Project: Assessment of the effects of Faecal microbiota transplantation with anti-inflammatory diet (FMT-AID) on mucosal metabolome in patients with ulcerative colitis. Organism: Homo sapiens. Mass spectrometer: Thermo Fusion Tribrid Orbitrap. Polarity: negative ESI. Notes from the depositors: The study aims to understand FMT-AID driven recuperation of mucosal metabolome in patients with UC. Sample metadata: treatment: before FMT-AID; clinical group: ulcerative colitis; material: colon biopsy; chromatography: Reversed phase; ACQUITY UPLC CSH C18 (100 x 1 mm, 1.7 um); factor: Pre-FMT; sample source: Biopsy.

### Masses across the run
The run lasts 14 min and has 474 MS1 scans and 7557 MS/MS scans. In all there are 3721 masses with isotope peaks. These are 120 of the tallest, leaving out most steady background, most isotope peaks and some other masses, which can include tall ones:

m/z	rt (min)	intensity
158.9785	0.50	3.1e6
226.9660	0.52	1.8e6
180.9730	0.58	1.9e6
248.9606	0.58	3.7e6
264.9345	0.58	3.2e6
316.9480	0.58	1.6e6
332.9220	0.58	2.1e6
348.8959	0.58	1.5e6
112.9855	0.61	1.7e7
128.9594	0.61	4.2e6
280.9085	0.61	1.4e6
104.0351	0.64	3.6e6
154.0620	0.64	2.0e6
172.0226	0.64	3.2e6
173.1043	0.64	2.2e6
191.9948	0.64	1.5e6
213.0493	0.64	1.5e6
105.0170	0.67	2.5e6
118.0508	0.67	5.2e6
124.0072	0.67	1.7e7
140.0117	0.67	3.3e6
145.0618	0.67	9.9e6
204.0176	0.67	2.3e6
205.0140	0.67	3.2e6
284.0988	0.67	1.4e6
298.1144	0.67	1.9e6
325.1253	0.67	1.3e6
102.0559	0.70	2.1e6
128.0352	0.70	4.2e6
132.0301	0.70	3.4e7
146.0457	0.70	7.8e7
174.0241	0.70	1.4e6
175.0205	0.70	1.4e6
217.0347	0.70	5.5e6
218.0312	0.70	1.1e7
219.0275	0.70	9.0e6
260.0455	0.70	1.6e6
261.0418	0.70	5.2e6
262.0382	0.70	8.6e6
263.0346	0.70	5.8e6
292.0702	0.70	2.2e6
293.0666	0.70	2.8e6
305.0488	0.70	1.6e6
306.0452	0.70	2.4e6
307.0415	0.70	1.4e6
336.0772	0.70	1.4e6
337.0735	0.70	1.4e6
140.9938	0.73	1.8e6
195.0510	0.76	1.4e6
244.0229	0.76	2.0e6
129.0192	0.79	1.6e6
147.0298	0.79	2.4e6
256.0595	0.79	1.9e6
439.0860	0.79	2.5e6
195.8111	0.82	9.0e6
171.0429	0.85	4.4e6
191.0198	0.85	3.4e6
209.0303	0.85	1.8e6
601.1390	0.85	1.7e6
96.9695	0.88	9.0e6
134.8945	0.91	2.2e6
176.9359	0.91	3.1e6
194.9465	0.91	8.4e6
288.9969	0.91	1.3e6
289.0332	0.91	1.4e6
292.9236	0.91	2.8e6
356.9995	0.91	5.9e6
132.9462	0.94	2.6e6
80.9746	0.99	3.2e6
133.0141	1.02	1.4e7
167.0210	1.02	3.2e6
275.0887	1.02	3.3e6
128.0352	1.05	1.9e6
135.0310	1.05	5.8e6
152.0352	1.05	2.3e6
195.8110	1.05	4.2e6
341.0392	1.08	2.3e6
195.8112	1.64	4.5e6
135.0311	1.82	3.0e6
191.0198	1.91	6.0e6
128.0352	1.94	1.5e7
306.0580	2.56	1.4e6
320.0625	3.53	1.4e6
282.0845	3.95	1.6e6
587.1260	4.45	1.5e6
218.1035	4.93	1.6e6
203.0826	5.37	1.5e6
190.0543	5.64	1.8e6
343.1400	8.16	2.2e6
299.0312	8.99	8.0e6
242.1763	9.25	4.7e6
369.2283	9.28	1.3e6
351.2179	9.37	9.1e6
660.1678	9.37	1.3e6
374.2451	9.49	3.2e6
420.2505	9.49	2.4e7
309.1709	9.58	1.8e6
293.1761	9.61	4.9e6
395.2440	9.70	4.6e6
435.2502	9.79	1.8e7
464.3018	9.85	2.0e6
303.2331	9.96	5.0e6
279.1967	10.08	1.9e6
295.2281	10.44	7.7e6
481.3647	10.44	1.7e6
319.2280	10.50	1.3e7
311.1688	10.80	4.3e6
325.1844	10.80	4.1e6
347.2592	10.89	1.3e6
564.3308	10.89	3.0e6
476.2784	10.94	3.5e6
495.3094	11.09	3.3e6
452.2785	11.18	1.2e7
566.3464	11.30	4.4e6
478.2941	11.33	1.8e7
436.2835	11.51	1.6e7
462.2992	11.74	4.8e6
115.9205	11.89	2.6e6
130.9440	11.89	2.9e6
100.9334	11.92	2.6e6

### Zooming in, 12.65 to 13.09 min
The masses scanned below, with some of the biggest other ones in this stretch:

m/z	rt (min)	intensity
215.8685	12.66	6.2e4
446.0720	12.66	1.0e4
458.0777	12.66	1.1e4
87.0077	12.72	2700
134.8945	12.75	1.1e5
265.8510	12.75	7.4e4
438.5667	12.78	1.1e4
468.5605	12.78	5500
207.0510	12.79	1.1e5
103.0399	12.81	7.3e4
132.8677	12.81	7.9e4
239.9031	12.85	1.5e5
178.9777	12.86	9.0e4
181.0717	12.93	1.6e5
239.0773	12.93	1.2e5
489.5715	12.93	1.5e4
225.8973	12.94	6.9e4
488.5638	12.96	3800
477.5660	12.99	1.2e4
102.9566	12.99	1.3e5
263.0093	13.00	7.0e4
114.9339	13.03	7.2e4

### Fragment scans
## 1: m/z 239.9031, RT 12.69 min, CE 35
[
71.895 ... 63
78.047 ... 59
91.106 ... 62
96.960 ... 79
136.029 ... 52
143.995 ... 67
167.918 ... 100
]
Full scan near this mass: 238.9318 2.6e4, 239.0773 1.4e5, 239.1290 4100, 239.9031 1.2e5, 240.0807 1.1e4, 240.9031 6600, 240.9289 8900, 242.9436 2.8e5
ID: Reads as inorganic or metal-containing ion. This scan alone may not settle the call. Estimated probability 0.78.

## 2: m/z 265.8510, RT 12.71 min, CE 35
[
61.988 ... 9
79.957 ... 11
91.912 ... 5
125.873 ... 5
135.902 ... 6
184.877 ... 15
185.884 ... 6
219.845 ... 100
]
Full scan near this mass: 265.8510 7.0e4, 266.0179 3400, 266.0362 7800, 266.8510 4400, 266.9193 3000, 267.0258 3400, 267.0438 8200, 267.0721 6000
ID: Reads as inorganic or metal-containing ion. Estimated probability 0.80.

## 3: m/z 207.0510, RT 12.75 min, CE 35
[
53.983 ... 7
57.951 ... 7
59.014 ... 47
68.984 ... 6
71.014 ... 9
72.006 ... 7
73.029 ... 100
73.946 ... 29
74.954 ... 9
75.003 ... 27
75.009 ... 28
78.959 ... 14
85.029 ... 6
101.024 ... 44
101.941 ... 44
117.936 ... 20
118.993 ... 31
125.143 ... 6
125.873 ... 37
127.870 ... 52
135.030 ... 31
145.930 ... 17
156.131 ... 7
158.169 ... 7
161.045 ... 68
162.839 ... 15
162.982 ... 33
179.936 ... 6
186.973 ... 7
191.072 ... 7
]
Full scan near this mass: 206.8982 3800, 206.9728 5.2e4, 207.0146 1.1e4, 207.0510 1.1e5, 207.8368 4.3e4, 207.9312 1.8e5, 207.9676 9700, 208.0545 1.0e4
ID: Ion formula C7H11O7-; adduct and structure open.

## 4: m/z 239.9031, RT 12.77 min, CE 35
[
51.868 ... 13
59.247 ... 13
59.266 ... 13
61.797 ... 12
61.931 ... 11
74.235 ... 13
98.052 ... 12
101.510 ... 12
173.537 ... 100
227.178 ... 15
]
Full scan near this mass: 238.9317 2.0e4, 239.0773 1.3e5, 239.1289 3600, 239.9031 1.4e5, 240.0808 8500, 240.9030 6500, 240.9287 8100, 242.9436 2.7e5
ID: Reads as inorganic or metal-containing ion. This scan alone may not settle the call. Estimated probability 0.78.

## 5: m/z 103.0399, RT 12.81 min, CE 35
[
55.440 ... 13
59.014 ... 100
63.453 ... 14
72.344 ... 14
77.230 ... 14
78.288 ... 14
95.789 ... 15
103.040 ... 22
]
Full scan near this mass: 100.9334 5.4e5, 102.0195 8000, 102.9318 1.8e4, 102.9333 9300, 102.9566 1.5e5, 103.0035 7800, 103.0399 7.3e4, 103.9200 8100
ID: Ion formula C4H7O3-; adduct and structure open. This scan alone may not settle the call. Estimated probability 0.95. The spectrum may be mixed.
Peak formulas, by exact mass: 103.040 C4H7O3- precursor; 59.014 C2H3O2-

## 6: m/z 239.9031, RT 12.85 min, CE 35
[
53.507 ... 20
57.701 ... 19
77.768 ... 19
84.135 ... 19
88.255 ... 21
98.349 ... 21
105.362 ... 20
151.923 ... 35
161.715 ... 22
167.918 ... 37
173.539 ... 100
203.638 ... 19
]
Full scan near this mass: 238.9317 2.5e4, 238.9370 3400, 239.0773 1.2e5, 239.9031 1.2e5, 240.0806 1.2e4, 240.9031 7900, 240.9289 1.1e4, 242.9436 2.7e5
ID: Likely iron adduct ion: FeC3H4O7S-. Estimated probability 0.71.

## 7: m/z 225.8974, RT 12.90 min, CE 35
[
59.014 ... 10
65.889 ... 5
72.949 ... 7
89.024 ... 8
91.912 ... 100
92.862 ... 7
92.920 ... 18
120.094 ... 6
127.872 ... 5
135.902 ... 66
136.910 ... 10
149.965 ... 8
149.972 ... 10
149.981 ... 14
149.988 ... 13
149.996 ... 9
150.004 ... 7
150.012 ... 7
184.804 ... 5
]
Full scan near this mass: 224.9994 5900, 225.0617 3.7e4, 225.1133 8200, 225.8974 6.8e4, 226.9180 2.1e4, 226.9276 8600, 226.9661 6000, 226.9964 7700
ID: Reads as inorganic or metal-containing ion. Estimated probability 0.80.

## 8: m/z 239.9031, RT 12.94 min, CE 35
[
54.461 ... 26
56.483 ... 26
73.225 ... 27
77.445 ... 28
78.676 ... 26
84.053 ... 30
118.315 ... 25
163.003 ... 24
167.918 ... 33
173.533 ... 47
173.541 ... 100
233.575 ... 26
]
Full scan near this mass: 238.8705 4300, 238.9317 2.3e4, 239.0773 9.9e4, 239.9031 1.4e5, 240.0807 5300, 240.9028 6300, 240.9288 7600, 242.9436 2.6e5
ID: Reads as inorganic or metal-containing ion. This scan alone may not settle the call. Estimated probability 0.78.

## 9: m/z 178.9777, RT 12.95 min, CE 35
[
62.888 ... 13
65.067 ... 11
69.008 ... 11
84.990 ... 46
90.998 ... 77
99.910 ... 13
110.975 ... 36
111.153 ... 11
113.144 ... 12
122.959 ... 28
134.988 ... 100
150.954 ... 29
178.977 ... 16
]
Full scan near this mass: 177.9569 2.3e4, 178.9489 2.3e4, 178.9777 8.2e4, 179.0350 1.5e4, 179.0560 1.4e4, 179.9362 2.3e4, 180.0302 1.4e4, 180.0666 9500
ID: Reads as inorganic or metal-containing ion. Estimated probability 0.80.

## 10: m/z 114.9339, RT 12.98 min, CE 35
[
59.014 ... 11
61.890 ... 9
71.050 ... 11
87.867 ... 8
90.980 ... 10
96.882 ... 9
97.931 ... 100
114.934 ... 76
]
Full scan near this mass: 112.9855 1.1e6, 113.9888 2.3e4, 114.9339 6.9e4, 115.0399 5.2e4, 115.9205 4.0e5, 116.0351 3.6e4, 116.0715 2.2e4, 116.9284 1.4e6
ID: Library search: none. No confident formula. The spectrum may be mixed.

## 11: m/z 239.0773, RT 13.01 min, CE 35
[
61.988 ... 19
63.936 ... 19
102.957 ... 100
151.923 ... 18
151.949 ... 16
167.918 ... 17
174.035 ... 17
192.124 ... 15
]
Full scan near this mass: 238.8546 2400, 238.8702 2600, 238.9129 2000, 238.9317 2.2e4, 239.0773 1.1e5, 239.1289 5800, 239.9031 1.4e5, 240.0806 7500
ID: Reads as inorganic or metal-containing ion. Estimated probability 0.80.

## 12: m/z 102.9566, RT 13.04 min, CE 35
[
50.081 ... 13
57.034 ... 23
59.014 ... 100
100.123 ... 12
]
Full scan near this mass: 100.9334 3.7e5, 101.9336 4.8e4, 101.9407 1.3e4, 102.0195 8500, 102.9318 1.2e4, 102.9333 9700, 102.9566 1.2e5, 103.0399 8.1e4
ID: Reads as inorganic or metal-containing ion. This scan alone may not settle the call. Estimated probability 0.78.

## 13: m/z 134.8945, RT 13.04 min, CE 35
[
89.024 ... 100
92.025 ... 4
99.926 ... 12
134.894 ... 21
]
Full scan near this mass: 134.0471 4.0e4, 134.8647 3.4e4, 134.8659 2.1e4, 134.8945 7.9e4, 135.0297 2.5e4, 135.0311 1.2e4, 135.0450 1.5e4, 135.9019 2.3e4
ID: Reads as inorganic or metal-containing ion. This scan alone may not settle the call. Estimated probability 0.78. The spectrum may be mixed.

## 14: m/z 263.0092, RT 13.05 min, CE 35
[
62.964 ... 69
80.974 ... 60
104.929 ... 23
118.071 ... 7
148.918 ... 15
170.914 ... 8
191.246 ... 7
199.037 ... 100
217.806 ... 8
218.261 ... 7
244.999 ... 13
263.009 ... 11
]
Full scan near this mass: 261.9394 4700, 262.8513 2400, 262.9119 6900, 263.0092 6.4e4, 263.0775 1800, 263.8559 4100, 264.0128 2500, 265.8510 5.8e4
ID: Best ion formula, uncertain: C5H13O8P2-. Estimated probability 0.89.
Peak formulas, by exact mass: 263.009 C5H13O8P2- precursor; 244.999 C5H11O7P2-; 80.974 H2O3P-

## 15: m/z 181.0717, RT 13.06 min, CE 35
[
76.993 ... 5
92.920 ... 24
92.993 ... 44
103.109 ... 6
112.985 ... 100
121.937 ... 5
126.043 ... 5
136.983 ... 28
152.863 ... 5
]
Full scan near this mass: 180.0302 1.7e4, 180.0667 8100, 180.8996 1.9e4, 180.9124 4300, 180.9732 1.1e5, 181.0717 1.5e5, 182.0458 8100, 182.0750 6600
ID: Best ion formula, uncertain: C6H13O6-. Some main peaks are unassigned, so the spectrum may be mixed.

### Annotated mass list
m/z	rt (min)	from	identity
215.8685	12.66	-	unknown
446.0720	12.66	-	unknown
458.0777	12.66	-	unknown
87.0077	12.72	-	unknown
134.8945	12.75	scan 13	probably an inorganic or metal-containing ion
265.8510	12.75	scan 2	probably an inorganic or metal-containing ion
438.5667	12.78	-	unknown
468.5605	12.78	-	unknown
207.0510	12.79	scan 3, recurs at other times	probably C7H11O7- (perhaps background, or a peak's tail)
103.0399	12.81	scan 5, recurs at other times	probably C4H7O3- (the spectrum may be mixed) (perhaps background, or a peak's tail)
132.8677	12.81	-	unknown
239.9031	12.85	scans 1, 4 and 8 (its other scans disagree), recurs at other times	probably an inorganic or metal-containing ion (perhaps background, or a peak's tail)
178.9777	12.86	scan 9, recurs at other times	probably an inorganic or metal-containing ion (perhaps background, or a peak's tail)
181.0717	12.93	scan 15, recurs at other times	tentatively C6H13O6- (the spectrum may be mixed) (perhaps background, or a peak's tail)
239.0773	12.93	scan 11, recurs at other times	probably an inorganic or metal-containing ion (perhaps background, or a peak's tail)
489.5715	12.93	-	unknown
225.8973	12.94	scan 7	probably an inorganic or metal-containing ion
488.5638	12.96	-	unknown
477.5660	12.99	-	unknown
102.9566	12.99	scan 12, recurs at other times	probably an inorganic or metal-containing ion (perhaps background, or a peak's tail)
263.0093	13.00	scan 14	tentatively C5H13O8P2-
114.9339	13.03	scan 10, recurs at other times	unknown (perhaps background, or a peak's tail)